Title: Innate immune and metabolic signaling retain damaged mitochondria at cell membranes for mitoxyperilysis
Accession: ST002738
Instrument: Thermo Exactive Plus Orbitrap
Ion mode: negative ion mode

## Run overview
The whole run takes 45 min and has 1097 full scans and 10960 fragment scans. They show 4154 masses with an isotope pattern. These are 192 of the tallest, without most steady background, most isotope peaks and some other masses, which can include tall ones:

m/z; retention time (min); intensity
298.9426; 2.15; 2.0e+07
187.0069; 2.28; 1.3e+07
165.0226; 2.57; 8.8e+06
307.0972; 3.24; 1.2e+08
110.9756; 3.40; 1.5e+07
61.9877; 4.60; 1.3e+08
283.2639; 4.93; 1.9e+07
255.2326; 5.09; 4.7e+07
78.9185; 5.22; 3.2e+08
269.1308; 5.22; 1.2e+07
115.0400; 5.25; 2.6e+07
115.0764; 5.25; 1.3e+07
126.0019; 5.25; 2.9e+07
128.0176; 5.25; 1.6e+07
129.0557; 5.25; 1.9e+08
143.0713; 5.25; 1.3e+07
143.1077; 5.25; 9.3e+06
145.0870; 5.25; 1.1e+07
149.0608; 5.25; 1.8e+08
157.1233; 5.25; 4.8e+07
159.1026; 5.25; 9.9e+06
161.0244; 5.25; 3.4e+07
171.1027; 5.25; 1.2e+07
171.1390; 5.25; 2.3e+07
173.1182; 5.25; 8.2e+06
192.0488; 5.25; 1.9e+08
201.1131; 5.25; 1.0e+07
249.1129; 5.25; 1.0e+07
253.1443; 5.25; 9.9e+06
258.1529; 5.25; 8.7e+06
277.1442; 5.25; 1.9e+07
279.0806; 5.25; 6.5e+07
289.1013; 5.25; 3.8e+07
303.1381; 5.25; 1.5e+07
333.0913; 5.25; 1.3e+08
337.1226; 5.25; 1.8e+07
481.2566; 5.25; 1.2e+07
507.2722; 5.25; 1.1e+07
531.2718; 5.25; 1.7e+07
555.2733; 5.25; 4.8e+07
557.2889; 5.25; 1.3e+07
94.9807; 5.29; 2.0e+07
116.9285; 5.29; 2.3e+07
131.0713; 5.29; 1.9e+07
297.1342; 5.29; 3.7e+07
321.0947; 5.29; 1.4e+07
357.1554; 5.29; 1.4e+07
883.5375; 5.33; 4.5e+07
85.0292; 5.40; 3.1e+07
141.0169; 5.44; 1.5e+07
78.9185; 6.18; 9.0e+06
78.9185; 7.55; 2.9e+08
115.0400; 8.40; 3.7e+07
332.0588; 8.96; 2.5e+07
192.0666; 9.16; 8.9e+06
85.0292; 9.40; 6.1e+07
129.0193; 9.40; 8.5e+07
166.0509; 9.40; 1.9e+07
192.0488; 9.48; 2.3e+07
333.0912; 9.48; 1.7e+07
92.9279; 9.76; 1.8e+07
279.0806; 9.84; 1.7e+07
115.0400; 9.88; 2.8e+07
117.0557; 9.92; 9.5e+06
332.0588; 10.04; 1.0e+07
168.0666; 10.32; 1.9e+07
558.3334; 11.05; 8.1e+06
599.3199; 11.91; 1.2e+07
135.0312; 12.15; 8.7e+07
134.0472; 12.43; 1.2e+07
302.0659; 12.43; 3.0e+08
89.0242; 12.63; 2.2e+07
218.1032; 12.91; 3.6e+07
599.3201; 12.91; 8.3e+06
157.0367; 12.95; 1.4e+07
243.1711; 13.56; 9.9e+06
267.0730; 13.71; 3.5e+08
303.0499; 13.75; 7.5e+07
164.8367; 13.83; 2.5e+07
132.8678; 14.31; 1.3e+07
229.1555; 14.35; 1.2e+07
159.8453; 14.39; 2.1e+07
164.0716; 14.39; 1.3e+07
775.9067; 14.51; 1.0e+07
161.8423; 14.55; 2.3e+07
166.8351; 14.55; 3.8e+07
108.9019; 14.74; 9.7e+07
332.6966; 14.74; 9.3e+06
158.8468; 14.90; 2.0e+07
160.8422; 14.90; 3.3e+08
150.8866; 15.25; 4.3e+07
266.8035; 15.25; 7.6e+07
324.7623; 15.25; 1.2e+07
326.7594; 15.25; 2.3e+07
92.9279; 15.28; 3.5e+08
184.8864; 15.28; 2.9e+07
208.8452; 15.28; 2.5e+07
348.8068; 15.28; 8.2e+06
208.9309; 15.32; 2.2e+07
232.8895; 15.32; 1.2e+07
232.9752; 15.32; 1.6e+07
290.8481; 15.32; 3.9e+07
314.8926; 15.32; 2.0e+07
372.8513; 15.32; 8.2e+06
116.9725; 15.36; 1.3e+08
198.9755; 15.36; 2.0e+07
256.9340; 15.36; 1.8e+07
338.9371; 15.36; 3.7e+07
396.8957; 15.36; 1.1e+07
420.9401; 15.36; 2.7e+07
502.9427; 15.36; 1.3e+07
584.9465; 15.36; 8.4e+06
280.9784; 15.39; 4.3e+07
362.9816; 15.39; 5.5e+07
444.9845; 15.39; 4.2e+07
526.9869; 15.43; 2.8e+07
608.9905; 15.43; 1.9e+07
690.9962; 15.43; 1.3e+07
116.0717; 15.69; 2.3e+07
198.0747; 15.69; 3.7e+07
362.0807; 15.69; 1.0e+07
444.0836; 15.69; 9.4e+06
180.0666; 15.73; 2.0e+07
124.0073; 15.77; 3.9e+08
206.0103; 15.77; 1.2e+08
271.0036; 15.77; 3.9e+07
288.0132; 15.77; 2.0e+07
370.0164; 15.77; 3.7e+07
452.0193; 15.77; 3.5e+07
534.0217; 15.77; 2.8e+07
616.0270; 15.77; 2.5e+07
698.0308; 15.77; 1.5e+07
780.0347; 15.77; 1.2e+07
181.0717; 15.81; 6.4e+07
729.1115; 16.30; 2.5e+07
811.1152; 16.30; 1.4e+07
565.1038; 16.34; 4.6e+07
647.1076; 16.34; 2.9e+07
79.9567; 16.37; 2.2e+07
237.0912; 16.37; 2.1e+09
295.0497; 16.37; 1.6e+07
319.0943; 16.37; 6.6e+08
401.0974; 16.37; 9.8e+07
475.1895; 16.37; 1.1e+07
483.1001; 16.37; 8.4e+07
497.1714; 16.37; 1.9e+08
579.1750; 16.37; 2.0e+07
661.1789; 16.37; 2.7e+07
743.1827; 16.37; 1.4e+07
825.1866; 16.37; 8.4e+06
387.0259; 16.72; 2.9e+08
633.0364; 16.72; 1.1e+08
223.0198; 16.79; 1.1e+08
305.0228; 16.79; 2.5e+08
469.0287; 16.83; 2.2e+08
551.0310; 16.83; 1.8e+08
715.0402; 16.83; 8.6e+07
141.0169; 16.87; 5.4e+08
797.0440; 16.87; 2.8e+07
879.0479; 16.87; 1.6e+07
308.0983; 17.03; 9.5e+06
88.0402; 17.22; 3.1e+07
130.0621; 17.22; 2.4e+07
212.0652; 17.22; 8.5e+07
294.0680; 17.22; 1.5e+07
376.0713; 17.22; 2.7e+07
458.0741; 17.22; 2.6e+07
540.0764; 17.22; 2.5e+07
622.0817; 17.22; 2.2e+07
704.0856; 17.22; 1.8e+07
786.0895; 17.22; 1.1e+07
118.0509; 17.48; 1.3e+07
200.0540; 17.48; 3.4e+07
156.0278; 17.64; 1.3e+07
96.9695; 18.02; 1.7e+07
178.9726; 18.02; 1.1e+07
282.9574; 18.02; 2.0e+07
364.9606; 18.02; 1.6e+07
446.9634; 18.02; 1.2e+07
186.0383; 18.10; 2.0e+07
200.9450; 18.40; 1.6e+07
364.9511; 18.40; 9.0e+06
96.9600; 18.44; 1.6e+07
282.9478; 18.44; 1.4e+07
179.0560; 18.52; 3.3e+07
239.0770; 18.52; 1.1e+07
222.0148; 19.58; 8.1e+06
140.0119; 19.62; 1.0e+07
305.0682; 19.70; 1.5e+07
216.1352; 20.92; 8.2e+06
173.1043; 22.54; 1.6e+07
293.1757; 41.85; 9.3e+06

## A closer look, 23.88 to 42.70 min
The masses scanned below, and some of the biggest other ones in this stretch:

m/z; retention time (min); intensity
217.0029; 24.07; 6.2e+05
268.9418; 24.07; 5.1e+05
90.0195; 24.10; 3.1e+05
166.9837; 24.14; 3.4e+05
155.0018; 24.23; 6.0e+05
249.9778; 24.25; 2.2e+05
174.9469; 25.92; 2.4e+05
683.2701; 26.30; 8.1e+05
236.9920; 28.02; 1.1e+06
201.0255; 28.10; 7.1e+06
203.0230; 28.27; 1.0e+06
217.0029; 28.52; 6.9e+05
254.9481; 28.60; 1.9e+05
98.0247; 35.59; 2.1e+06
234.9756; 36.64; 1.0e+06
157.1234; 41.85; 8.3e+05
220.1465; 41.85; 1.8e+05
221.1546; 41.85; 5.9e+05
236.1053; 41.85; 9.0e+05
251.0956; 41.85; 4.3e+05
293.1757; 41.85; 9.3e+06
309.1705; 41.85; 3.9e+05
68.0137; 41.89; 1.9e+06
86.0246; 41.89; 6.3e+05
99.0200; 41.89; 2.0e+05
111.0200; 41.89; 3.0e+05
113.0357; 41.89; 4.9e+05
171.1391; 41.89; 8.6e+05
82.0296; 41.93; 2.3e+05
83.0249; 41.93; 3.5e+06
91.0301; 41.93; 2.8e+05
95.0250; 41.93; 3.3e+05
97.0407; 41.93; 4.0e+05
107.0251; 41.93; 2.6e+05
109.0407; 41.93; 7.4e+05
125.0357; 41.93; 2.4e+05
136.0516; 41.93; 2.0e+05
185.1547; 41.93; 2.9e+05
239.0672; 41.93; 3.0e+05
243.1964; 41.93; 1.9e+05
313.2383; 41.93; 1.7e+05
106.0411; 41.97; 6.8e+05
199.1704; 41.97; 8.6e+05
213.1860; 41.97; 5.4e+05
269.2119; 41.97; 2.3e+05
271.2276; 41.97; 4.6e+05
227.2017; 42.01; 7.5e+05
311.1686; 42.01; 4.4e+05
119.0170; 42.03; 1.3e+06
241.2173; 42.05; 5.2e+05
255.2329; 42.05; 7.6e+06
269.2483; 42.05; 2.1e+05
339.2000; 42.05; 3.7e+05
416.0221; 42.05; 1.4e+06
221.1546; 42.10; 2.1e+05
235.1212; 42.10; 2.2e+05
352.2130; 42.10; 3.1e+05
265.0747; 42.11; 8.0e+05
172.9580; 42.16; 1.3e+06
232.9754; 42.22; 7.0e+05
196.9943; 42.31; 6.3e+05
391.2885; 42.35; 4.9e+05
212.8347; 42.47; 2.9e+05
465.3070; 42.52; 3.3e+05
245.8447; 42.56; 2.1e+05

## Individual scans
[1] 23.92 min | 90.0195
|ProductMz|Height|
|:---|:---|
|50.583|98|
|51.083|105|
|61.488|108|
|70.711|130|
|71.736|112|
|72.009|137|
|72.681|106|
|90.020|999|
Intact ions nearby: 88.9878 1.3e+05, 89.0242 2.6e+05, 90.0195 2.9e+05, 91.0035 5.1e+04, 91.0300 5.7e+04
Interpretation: Composition C2H4NO3-; not identified further. A better scan would help confirm this.

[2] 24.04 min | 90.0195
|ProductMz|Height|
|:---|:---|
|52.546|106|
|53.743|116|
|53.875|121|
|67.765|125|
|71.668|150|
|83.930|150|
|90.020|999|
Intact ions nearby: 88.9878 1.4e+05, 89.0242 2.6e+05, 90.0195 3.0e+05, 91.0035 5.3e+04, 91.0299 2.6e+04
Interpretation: Composition C2H4NO3-; not identified further. A better scan would help confirm this.

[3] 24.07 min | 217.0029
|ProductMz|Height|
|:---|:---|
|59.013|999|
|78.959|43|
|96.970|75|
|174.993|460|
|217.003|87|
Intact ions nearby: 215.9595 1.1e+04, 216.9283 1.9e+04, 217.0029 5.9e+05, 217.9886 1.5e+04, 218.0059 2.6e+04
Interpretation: Losses from the precursor: C2H2O to 174.993. By mass alone: 59.013 C2H3O2-. Ranked ion formulas (unconfirmed): C4H11O6P2-, score 0.48.

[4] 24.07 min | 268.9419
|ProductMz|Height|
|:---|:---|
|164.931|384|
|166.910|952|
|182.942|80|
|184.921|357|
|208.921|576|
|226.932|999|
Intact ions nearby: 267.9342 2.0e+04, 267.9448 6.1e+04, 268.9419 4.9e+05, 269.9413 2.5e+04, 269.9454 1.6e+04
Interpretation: Likely inorganic or metal-containing ion. Estimated probability 0.80.

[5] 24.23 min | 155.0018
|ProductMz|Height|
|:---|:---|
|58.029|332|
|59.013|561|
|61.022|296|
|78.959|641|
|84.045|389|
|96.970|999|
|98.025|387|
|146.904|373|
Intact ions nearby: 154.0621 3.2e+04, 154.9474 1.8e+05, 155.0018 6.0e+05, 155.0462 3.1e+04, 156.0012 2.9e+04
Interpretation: Likely inorganic or metal-containing ion. A better scan would help confirm this. Estimated probability 0.78.

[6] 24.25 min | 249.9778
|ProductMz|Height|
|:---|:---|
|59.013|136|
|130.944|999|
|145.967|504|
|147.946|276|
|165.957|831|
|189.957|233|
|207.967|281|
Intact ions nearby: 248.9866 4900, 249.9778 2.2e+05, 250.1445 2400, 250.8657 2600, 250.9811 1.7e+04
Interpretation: Likely inorganic or metal-containing ion. Estimated probability 0.80.

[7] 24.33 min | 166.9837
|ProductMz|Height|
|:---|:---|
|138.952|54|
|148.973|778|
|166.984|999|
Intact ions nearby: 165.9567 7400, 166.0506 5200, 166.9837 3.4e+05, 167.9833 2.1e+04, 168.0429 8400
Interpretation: Likely inorganic or metal-containing ion. A better scan would help confirm this. Estimated probability 0.78.

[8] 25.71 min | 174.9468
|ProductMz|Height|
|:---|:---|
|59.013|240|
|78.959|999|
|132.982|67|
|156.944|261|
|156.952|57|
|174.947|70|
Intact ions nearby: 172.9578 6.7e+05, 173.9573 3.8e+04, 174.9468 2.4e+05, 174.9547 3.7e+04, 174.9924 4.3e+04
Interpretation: Likely inorganic or metal-containing ion. Estimated probability 0.80.

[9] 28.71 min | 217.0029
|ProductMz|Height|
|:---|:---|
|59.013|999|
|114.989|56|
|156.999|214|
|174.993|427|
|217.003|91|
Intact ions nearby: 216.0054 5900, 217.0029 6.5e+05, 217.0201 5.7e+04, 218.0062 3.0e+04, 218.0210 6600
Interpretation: Losses from the precursor: C2H2O to 174.993. By mass alone: 59.013 C2H3O2-. Ranked ion formulas (unconfirmed): C4H11O6P2-, score 0.31.

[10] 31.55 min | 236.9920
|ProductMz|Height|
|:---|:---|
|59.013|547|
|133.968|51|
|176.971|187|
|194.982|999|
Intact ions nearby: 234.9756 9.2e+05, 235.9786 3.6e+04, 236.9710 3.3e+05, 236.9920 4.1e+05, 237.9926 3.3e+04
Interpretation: Likely inorganic or metal-containing ion. Estimated probability 0.80.

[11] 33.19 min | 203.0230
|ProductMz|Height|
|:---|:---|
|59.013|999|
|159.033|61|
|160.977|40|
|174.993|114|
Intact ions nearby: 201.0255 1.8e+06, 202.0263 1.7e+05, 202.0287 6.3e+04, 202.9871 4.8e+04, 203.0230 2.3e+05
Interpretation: Losses from the precursor: C2H4 to 174.993. By mass alone: 59.013 C2H3O2-. Ranked ion formulas (unconfirmed): C6H8N2O4P-, score 0.30; C4H11O7S-, score 0.15.

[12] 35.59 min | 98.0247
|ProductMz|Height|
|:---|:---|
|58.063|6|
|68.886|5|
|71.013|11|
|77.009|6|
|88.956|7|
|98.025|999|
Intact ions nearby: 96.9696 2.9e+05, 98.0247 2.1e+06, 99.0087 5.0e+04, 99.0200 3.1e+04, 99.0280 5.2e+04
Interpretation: C4H4NO2-; most likely C4H5NO2 as [M-H]-. No structure assigned.

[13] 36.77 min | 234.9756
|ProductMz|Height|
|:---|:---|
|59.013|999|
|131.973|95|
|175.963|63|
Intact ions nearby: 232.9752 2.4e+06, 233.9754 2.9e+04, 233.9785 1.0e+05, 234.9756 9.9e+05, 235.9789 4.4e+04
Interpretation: By mass alone: 59.013 C2H3O2-. Ranked ion formulas (unconfirmed): C6H4ClN2O6-, score 0.26.

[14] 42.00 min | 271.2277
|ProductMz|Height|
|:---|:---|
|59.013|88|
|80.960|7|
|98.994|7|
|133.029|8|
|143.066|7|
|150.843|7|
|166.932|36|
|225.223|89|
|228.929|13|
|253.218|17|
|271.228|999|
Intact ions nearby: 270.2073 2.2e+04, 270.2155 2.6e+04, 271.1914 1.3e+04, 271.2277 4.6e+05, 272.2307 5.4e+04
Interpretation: Composition C16H31O3-; not identified further. Estimated probability 0.98.
Peaks:
  59.013 C2H3O2-
  225.223 C15H29O-
  253.218 C16H29O2-
  271.228 C16H31O3- (precursor)

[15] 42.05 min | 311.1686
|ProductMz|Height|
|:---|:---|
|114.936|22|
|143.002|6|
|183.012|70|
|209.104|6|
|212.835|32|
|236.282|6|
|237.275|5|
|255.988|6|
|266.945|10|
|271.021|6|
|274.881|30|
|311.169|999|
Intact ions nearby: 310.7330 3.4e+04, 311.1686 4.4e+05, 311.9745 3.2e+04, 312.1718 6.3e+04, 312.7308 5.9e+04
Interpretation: C17H27O3S-; most likely C17H28O3S as [M-H]-. No structure assigned.

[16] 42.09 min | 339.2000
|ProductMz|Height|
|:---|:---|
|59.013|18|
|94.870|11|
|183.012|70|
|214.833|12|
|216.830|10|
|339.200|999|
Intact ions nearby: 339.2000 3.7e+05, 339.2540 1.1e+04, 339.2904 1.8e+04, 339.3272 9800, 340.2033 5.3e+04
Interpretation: Ion formula probably C19H31O3S-. A better scan would help confirm this. Estimated probability 0.73.
Peaks:
  59.013 C2H3O2-
  183.012 C8H7O3S-
  339.200 C19H31O3S- (precursor)
Candidates for C19H32O3S [M-H]-, with the chance of each:
  4-tridecan-3-ylbenzenesulfonic acid, CCCCCCCCCCC(CC)c1ccc(S(=O)(=O)O)cc1, p=0.08
  4-(5-methyldodecan-3-yl)benzenesulfonic acid, CCCCCCCC(C)CC(CC)c1ccc(S(=O)(=O)O)cc1, p=0.03
  4-tridecylbenzenesulfonic acid, CCCCCCCCCCCCCc1ccc(S(=O)(=O)O)cc1, p=0.03
  not listed, p=0.86

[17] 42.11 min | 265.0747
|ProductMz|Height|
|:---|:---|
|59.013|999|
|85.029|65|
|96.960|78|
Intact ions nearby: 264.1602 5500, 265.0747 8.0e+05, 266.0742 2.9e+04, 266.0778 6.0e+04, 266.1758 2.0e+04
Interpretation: Ion formula probably C10H17O6S-. A better scan would help confirm this. Estimated probability 0.79.
Peaks:
  59.013 C2H3O2-
  85.029 C4H5O2-
  96.960 HO4S-

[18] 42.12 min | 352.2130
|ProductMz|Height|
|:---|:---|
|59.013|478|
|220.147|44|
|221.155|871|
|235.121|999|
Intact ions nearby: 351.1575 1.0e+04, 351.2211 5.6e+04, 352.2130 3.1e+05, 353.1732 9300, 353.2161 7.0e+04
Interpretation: Precursor ion composition C19H30NO5-; no structure assigned.
Peaks:
  59.013 C2H3O2-
  221.155 C14H21O2-
  235.121 C13H17NO3-•

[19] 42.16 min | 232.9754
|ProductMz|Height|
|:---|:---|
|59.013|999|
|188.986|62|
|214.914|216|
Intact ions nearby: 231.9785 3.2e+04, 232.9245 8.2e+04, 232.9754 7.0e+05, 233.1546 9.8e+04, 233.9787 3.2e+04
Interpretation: By mass alone: 59.013 C2H3O2-. Ranked ion formulas (unconfirmed): C7H5O7S-, score 0.37.

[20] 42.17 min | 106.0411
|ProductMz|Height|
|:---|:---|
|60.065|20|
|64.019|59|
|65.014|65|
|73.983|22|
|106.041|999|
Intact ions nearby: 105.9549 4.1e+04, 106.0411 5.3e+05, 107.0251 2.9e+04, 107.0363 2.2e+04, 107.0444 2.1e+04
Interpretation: C5H4N3-; most likely C5H5N3 as [M-H]-. No structure assigned. Estimated probability 0.91.
Peaks:
  64.019 C4H2N-
  65.014 C3HN2-
  106.041 C5H4N3- (precursor)

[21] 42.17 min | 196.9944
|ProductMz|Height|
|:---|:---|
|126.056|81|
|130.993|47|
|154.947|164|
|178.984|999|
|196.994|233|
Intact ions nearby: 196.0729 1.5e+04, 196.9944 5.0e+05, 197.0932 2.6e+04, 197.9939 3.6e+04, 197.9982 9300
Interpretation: Losses from the precursor: H2O to 178.984, C3H6 to 154.947. Ranked ion formulas (unconfirmed): C7H8Cl2FO-, score 0.59; C5H9O4S2-, score 0.40. The first would be C7H9Cl2FO as [M-H]-. Under C7H8Cl2FO-: assigned ions: 178.984 C7H6Cl2F-, 154.947 C4H2Cl2FO-.

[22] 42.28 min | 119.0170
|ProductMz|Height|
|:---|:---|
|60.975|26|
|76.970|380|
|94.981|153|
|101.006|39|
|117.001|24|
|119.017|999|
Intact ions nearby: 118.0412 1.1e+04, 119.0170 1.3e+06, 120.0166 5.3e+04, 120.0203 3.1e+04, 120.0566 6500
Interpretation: Likely inorganic or metal-containing ion. Estimated probability 0.80.

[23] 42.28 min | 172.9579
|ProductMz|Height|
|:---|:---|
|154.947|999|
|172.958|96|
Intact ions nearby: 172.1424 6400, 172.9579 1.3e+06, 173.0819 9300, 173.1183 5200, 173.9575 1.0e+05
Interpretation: Likely inorganic or metal-containing ion. A better scan would help confirm this. Estimated probability 0.78.

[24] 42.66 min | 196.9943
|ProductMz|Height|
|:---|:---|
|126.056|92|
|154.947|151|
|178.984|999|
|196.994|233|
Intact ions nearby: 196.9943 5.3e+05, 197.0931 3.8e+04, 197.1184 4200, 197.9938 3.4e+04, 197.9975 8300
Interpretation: Losses from the precursor: H2O to 178.984, C3H6 to 154.947. Ranked ion formulas (unconfirmed): C7H8Cl2FO-, score 0.62; C5H9O4S2-, score 0.37. The first would be C7H9Cl2FO as [M-H]-. Under C7H8Cl2FO-: assigned ions: 178.984 C7H6Cl2F-, 154.947 C4H2Cl2FO-.

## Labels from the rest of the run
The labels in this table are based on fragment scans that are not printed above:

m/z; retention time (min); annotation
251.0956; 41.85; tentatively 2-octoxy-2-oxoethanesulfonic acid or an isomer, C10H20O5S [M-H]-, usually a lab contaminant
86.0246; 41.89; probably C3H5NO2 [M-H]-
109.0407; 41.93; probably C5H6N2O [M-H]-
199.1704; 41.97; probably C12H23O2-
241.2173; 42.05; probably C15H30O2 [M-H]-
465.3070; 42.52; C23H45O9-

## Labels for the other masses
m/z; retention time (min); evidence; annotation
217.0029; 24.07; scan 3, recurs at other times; unlabelled (perhaps background, or a peak's tail)
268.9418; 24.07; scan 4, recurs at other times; probably an inorganic or metal-containing ion (perhaps background, or a peak's tail)
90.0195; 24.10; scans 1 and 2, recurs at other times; probably C2H4NO3- (perhaps background, or a peak's tail)
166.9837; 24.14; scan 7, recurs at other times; probably an inorganic or metal-containing ion (perhaps background, or a peak's tail)
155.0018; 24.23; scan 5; probably an inorganic or metal-containing ion
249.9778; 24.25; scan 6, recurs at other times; probably an inorganic or metal-containing ion (perhaps background, or a peak's tail)
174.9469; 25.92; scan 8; probably an inorganic or metal-containing ion
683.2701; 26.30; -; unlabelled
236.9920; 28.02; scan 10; probably an inorganic or metal-containing ion
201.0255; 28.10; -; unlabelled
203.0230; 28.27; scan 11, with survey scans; probably an isotope peak of 201.0255
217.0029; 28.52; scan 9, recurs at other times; unlabelled (perhaps background, or a peak's tail)
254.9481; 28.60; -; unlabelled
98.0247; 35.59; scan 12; probably C4H5NO2 [M-H]-
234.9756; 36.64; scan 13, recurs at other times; unlabelled (perhaps background, or a peak's tail)
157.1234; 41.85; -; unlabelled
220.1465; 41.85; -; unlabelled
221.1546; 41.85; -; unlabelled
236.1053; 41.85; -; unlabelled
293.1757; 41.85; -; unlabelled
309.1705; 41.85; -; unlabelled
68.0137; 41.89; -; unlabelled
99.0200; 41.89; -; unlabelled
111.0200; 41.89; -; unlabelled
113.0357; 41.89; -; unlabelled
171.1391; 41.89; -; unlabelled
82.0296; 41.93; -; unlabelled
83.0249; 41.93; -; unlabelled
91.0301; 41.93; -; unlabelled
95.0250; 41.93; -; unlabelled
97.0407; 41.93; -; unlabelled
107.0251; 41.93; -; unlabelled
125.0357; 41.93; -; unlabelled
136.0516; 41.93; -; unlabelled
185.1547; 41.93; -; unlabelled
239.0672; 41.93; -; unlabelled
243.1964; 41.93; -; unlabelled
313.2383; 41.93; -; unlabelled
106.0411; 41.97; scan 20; probably C5H5N3 [M-H]-
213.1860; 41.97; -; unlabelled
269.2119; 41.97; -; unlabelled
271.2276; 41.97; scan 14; C16H31O3-
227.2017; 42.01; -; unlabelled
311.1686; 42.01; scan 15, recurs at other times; probably C17H28O3S [M-H]- (perhaps background, or a peak's tail)
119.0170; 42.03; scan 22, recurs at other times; probably an inorganic or metal-containing ion (perhaps background, or a peak's tail)
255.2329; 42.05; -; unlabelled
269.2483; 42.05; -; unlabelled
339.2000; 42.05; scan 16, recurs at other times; tentatively C19H31O3S- (perhaps background, or a peak's tail)
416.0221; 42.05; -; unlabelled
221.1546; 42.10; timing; probably an in-source fragment of the molecule that gives 352.2130 (C19H30NO5-)
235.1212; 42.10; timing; probably an in-source fragment of the molecule that gives 352.2130 (C19H30NO5-)
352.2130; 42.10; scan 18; C19H30NO5-
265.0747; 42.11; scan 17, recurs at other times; tentatively C10H17O6S- (perhaps background, or a peak's tail)
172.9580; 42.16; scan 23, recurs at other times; probably an inorganic or metal-containing ion (perhaps background, or a peak's tail)
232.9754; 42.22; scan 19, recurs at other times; unlabelled (perhaps background, or a peak's tail)
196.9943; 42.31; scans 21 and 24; unlabelled
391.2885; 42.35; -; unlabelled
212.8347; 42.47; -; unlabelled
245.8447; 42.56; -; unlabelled